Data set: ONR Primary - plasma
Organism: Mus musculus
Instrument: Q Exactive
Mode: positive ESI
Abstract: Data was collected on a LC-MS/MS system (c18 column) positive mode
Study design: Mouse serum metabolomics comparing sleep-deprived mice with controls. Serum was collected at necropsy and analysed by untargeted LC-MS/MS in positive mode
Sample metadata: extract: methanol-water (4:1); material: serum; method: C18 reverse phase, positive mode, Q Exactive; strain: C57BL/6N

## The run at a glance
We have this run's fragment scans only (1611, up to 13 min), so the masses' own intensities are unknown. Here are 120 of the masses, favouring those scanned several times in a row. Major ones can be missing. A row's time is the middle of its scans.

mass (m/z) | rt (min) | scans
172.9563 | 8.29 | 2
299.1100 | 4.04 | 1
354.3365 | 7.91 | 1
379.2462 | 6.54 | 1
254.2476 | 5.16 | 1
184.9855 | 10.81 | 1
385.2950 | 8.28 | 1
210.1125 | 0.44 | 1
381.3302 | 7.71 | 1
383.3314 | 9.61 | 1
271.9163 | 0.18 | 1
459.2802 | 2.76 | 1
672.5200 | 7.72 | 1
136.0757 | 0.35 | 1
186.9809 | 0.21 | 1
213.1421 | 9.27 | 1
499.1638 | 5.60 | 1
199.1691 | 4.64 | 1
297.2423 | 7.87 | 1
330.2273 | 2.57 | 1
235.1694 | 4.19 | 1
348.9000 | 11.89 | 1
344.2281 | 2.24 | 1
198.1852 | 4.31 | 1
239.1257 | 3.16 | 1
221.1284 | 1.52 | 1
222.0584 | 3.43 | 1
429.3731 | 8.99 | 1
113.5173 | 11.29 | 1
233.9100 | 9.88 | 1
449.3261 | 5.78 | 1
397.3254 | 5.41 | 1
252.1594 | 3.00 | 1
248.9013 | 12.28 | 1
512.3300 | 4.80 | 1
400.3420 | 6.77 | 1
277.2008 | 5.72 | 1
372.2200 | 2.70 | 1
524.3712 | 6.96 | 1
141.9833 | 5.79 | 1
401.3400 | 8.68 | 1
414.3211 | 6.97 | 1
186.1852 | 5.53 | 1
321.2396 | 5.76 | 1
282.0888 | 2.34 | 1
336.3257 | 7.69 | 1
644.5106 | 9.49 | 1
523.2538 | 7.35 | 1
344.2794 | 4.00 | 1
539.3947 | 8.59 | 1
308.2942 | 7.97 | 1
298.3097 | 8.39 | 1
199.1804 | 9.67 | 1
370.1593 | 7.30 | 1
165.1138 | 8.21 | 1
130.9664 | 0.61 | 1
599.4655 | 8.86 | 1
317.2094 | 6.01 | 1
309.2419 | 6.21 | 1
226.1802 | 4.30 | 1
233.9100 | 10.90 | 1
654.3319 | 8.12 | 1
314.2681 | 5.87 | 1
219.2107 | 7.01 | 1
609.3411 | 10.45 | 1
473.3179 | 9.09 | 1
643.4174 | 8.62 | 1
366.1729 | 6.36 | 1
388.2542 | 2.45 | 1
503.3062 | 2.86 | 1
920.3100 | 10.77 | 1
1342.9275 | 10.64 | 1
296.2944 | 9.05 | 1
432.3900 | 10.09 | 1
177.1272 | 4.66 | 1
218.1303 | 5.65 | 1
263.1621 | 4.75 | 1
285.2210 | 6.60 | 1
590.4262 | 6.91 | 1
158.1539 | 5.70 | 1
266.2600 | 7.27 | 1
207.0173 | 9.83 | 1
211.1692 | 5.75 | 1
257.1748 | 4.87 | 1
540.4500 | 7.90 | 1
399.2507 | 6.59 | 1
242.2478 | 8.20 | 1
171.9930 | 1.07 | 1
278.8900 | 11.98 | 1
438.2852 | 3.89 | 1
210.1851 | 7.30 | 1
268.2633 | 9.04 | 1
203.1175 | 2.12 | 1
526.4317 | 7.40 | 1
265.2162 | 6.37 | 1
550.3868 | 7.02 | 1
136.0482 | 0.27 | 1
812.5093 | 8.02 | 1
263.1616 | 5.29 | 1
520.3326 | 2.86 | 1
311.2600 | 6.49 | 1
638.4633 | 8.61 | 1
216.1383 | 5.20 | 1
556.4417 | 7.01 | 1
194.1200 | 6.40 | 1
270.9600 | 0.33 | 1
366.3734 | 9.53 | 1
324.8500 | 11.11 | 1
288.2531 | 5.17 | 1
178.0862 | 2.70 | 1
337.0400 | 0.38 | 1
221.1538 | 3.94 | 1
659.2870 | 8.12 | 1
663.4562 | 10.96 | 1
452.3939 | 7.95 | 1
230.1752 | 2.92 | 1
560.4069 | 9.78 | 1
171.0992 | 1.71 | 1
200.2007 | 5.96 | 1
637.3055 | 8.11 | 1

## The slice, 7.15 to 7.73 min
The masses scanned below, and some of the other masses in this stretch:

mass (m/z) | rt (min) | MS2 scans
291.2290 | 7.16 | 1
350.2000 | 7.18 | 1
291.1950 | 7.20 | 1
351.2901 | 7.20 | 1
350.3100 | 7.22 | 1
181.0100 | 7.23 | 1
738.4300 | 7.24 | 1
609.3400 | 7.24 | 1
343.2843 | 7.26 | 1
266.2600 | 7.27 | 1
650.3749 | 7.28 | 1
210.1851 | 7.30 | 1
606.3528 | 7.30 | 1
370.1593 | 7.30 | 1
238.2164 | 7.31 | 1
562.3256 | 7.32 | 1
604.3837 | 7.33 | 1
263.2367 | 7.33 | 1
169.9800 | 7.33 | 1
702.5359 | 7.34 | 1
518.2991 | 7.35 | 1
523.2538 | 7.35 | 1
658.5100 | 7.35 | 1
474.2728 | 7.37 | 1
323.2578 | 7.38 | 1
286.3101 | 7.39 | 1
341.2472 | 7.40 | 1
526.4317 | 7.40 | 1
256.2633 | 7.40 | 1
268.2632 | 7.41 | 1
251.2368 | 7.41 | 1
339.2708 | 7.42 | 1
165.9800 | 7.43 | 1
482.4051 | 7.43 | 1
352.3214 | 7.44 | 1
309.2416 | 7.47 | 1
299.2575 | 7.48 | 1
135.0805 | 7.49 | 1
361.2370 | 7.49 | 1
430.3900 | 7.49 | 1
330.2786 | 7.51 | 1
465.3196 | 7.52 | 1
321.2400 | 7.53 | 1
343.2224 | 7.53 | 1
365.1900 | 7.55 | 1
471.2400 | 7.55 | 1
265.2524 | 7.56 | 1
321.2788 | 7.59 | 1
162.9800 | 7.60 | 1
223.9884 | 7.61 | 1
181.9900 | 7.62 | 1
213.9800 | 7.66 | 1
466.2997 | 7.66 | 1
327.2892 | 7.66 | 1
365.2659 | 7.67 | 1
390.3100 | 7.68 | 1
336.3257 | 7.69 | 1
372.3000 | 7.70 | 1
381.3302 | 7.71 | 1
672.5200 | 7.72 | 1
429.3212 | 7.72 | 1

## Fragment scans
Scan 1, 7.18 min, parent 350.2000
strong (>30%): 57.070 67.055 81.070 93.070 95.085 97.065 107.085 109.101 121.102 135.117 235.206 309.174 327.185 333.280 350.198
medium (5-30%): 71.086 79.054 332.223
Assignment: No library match. No formula scored well. By mass alone: 135.117 C10H15+, 121.102 C9H13+, 109.101 C8H13+, 107.085 C8H11+, 97.065 C6H9O+, 95.085 C7H11+, 93.070 C7H9+, 81.070 C6H9+, 79.054 C6H7+, 71.086 C5H11+, 67.055 C5H7+, 57.070 C4H9+.

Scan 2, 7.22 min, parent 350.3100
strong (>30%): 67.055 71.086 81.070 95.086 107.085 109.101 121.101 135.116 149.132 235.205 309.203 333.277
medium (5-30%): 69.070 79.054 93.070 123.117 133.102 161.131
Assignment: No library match. No formula scored well. By mass alone: 149.132 C11H17+, 135.116 C10H15+, 133.102 C10H13+, 123.117 C9H15+, 121.101 C9H13+, 109.101 C8H13+, 107.085 C8H11+, 95.086 C7H11+, 93.070 C7H9+, 81.070 C6H9+, 79.054 C6H7+, 71.086 C5H11+, 69.070 C5H9+, 67.055 C5H7+.

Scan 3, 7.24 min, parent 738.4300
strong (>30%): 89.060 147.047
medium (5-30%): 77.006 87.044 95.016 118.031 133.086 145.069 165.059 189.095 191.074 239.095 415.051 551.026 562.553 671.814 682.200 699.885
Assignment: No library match. No formula scored well. By mass alone: 133.086 C6H13O3+, 89.060 C4H9O2+, 87.044 C4H7O2+.

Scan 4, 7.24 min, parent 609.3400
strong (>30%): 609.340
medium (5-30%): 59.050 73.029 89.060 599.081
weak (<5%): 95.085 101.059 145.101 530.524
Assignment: [M+Na]+ of C34H50O8; best candidate, uncertain: Cc1cc(CCC(=O)OCCOCCOCCOC(=O)CCc2cc(C)c(O)c(C(C)(C)C)c2)cc(C(C)(C)C)c1O. This ion alone may not settle the call. Estimated probability 0.68.
Peak assignments: 609.340 = C34H50NaO8+ (precursor); 145.101 = C11H13+; 101.059 = C5H9O2+; 95.085 = C7H11+; 73.029 = C3H5O2+; 59.050 = C3H7O+

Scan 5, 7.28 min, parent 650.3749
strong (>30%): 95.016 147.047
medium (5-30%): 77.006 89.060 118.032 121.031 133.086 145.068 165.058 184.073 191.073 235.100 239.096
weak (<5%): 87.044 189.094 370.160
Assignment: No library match. No formula scored well. By mass alone: 133.086 C6H13O3+, 89.060 C4H9O2+.

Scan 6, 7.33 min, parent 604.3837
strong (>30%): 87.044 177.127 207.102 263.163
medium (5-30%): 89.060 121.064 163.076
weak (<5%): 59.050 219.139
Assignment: [M+NH4]+ of C34H50O8, probably Cc1cc(CCC(=O)OCCOCCOCCOC(=O)CCc2cc(C)c(O)c(C(C)(C)C)c2)cc(C(C)(C)C)c1O. Estimated probability 0.84. Likely class: Benzene and substituted derivatives.
Peak assignments: 263.163 = C16H23O3+ from *CCOC(=O)CCc1cc(C)c(O)c(C(C)(C)C)c1; 219.139 = C14H19O2+ from *C(=O)CCc1cc(C)c(O)c(C(C)(C)C)c1; 207.102 = C12H15O3+; 177.127 = C12H17O+ from *Cc1cc(C)c(O)c(C(C)(C)C)c1; 163.076 = C10H11O2+; 121.064 = C8H9O+; 87.044 = C4H7O2+; 59.050 = C3H7O+
Possible structures for C34H50O8 [M+NH4]+ (probability): Cc1cc(CCC(=O)OCCOCCOCCOC(=O)CCc2cc(C)c(O)c(C(C)(C)C)c2)cc(C(C)(C)C)c1O, p=84%; not listed, p=16%

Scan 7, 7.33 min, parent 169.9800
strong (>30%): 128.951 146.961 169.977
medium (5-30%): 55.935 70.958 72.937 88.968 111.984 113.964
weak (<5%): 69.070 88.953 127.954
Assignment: Likely inorganic or metal-containing ion. Estimated probability 0.80.

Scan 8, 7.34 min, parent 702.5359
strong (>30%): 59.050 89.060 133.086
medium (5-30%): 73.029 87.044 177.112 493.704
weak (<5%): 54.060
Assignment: Ion formula probably C35H76NO12+. Estimated probability 0.58.
Peak assignments: 177.112 = C8H17O4+; 133.086 = C6H13O3+; 89.060 = C4H9O2+; 87.044 = C4H7O2+; 73.029 = C3H5O2+; 59.050 = C3H7O+
Possible structures for C35H72O12 [M+NH4]+ (probability): CCCCCCCCCCCCCOCCOCCOCCOCCOCCOCCOCCOCCOCCOCCOCCO, p=41%; not listed, p=59%

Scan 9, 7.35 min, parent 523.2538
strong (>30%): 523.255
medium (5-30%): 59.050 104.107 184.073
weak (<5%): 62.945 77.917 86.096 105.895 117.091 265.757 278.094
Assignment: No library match. No formula scored well. By mass alone: 117.091 C6H13O2+, 104.107 C5H14NO+, 86.096 C5H12N+, 59.050 C3H7O+.

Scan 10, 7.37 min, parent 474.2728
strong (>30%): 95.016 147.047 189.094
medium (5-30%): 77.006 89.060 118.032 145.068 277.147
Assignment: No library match. Candidate ion formulas, none certain: C20H44NO9S+, score 0.08. By mass alone: 89.060 C4H9O2+.

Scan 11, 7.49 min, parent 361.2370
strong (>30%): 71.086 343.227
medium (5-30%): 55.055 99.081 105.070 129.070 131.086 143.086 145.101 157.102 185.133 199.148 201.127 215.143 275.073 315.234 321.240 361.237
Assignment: Composition C22H33O4+; not identified further. Estimated probability 0.98.
Peak assignments: 361.237 = C22H33O4+ (precursor); 343.227 = C22H31O3+ (loss of H2O); 215.143 = C15H19O+ (loss of C7H14O3); 201.127 = C14H17O+ (loss of C8H16O3); 199.148 = C15H19+ (loss of C7H14O4); 185.133 = C14H17+ (loss of C8H16O4); 157.102 = C12H13+; 145.101 = C11H13+; 143.086 = C11H11+; 131.086 = C10H11+; 129.070 = C10H9+; 105.070 = C8H9+; 99.081 = C6H11O+; 71.086 = C5H11+; 55.055 = C4H7+

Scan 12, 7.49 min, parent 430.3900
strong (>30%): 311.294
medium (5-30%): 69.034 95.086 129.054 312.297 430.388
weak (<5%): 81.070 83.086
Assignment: [M]+ of C25H52NO4; a weak lead is bis(2-hydroxyethyl)-methyl-(2-octadecanoyloxyethyl)azanium, CCCCCCCCCCCCCCCCCC(=O)OCC[N+](C)(CCO)CCO or something close to it. Estimated probability 0.58.
Peak assignments: 430.388 = C25H52NO4+ (precursor); 311.294 = C20H39O2+ (loss of C5H13NO2); 129.054 = C6H9O3+; 95.086 = C7H11+; 83.086 = C6H11+; 81.070 = C6H9+; 69.034 = C4H5O+

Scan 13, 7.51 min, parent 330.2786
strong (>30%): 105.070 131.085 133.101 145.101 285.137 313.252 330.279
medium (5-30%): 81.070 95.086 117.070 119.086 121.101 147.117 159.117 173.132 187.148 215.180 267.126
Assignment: Composition C22H36NO+; not identified further. Estimated probability 0.99.
Peak assignments: 330.279 = C22H36NO+ (precursor); 313.252 = C22H33O+ (loss of NH3); 215.180 = C16H23+ (loss of C6H13NO); 187.148 = C14H19+ (loss of C8H17NO); 173.132 = C13H17+ (loss of C9H19NO); 159.117 = C12H15+ (loss of C10H21NO); 147.117 = C11H15+ (loss of C11H21NO); 145.101 = C11H13+ (loss of C11H23NO); 133.101 = C10H13+ (loss of C12H23NO); 131.085 = C10H11+ (loss of C12H25NO); 121.101 = C9H13+; 119.086 = C9H11+; 117.070 = C9H9+; 105.070 = C8H9+; 95.086 = C7H11+; 81.070 = C6H9+

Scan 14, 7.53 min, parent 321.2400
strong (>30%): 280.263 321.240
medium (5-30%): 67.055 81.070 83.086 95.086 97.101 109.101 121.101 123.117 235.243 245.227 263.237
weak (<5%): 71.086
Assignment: Ion formula probably C18H34NaO3+. This ion alone may not settle the call.

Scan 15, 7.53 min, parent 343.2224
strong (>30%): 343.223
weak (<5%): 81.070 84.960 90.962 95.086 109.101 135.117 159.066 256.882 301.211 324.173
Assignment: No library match. No formula scored well. Precursor loses C2H2O to 301.211. By mass alone: 159.066 C7H11O4+, 135.117 C10H15+, 95.086 C7H11+, 81.070 C6H9+.

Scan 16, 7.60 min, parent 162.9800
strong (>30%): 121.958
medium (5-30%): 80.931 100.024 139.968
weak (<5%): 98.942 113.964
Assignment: Likely inorganic or metal-containing ion. This scan alone may not settle the call. Estimated probability 0.78.

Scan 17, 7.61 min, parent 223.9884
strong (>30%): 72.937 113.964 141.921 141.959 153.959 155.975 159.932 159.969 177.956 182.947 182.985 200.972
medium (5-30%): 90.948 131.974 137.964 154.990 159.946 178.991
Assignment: Likely inorganic or metal-containing ion. Estimated probability 0.80.

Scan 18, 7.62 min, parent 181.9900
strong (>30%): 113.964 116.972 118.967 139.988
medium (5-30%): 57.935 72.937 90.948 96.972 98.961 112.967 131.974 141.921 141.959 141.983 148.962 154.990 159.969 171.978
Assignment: Likely inorganic or metal-containing ion. Estimated probability 0.80.

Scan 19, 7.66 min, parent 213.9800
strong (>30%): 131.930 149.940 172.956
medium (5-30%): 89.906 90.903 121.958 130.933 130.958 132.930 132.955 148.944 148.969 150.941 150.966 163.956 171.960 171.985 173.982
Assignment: Likely inorganic or metal-containing ion. Estimated probability 0.80.

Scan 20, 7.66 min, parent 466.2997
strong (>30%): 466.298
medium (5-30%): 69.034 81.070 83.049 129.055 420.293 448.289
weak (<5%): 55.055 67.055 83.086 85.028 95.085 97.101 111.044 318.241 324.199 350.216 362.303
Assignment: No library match. Candidate ion formulas, none certain: C26H44NO4S+, score 0.65. Assuming C26H44NO4S+: fragment formulas: 448.289 C26H42NO3S+, 420.293 C25H42NO2S+, 350.216 C20H32NO2S+, 324.199 C18H30NO2S+, 129.055 C6H9O3+, 111.044 C6H7O2+, 97.101 C7H13+, 95.085 C7H11+, 85.028 C4H5O2+, 83.086 C6H11+, 83.049 C5H7O+, 81.070 C6H9+, 69.034 C4H5O+, 67.055 C5H7+, 55.055 C4H7+. Precursor loses H2O to 448.289, CH2O2 to 420.293.

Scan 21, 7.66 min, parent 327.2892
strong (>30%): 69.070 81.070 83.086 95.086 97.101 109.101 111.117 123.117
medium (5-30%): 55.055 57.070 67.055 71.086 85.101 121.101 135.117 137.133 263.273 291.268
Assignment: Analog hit: MG 18:1 | [M+H-H2O]+ | delta -12.0000 | -C. Ion formula C20H39O3+. The scaffold is a hypothesis.
Peak assignments: 137.133 = C10H17+ (loss of C10H22O3); 135.117 = C10H15+; 123.117 = C9H15+; 121.101 = C9H13+; 111.117 = C8H15+; 109.101 = C8H13+; 97.101 = C7H13+; 95.086 = C7H11+; 85.101 = C6H13+; 83.086 = C6H11+; 81.070 = C6H9+; 71.086 = C5H11+; 69.070 = C5H9+; 67.055 = C5H7+; 57.070 = C4H9+; 55.055 = C4H7+

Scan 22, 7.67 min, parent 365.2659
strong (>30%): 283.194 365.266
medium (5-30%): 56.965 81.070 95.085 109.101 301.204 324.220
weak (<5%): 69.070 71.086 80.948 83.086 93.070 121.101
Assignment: Ion formula probably C20H38NaO4+. This ion alone may not settle the call.

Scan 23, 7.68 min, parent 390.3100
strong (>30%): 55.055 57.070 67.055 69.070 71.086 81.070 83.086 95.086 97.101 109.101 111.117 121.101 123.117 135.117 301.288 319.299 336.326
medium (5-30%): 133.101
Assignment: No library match. No formula scored well. By mass alone: 135.117 C10H15+, 133.101 C10H13+, 123.117 C9H15+, 121.101 C9H13+, 111.117 C8H15+, 109.101 C8H13+, 97.101 C7H13+, 95.086 C7H11+, 83.086 C6H11+, 81.070 C6H9+, 71.086 C5H11+, 69.070 C5H9+, 67.055 C5H7+, 57.070 C4H9+, 55.055 C4H7+.

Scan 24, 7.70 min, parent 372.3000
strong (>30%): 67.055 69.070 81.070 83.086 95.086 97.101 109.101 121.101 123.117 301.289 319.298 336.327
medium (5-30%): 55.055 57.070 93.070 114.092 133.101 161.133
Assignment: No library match. Candidate ion formulas, none certain: C23H38N3O+, score 0.09. By mass alone: 161.133 C12H17+, 133.101 C10H13+, 123.117 C9H15+, 121.101 C9H13+, 114.092 C6H12NO+, 109.101 C8H13+, 97.101 C7H13+, 95.086 C7H11+, 93.070 C7H9+, 83.086 C6H11+, 81.070 C6H9+, 69.070 C5H9+, 67.055 C5H7+, 57.070 C4H9+, 55.055 C4H7+.

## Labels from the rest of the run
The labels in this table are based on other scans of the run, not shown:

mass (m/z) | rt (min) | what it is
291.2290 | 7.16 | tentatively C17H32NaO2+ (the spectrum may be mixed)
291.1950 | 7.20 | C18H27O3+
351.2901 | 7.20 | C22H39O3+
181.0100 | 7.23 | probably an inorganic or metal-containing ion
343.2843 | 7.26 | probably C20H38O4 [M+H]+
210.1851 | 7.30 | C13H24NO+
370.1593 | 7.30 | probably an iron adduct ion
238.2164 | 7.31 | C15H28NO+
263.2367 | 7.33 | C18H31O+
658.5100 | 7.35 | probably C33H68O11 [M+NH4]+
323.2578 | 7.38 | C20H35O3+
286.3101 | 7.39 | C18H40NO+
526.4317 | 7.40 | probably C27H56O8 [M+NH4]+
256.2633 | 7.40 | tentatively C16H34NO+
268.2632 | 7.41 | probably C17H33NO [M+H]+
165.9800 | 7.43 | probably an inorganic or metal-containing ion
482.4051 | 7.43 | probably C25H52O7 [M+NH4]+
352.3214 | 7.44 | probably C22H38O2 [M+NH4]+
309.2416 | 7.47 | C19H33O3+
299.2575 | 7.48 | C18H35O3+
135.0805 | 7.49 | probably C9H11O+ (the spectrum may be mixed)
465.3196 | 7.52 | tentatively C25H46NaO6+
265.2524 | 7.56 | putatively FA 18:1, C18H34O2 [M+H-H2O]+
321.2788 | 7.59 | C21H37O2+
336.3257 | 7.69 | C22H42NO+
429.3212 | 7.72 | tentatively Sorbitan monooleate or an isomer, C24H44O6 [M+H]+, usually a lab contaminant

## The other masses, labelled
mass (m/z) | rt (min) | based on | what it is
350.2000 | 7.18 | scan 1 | unassigned
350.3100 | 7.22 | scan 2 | unassigned
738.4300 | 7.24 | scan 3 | unassigned
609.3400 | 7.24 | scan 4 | tentatively Cc1cc(CCC(=O)OCCOCCOCCOC(=O)CCc2cc(C)c(O)c(C(C)(C)C)c2)cc(C(C)(C)C)c1O, C34H50O8 [M+Na]+, usually a lab contaminant
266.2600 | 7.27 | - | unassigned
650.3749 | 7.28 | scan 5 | unassigned
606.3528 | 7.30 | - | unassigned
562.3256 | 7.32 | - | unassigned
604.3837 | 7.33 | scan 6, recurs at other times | likely Cc1cc(CCC(=O)OCCOCCOCCOC(=O)CCc2cc(C)c(O)c(C(C)(C)C)c2)cc(C(C)(C)C)c1O, C34H50O8 [M+NH4]+, usually a lab contaminant (perhaps background, or a peak's tail)
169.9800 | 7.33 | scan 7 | probably an inorganic or metal-containing ion
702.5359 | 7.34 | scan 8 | tentatively C35H76NO12+
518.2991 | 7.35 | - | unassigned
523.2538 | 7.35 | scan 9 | unassigned
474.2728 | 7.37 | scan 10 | unassigned
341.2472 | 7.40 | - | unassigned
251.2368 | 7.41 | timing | probably [M+H-NH3]+ of the molecule that gives 268.2632 (C17H33NO)
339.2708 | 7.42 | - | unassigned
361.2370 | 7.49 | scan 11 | C22H33O4+
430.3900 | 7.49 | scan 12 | tentatively bis(2-hydroxyethyl)-methyl-(2-octadecanoyloxyethyl)azanium or an isomer, C25H52NO4 [M]+, usually a lab contaminant
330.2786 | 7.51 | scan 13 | C22H36NO+
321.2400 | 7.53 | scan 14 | tentatively C18H34NaO3+
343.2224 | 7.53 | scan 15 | unassigned
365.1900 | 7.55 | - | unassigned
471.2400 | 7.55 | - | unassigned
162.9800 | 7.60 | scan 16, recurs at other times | probably an inorganic or metal-containing ion (perhaps background, or a peak's tail)
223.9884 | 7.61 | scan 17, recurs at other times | probably an inorganic or metal-containing ion (perhaps background, or a peak's tail)
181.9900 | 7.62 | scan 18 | probably an inorganic or metal-containing ion
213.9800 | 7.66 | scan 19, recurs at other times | probably an inorganic or metal-containing ion (perhaps background, or a peak's tail)
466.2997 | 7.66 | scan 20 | unassigned
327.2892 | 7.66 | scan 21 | C20H39O3+
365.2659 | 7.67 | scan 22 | tentatively C20H38NaO4+
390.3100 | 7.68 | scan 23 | unassigned
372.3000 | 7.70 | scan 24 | unassigned
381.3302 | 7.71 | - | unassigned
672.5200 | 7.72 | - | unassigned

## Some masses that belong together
- At 7.41 min, 2 masses probably come from one molecule, C17H33NO: 268.2632 [M+H]+ and 251.2368 [M+H-NH3]+.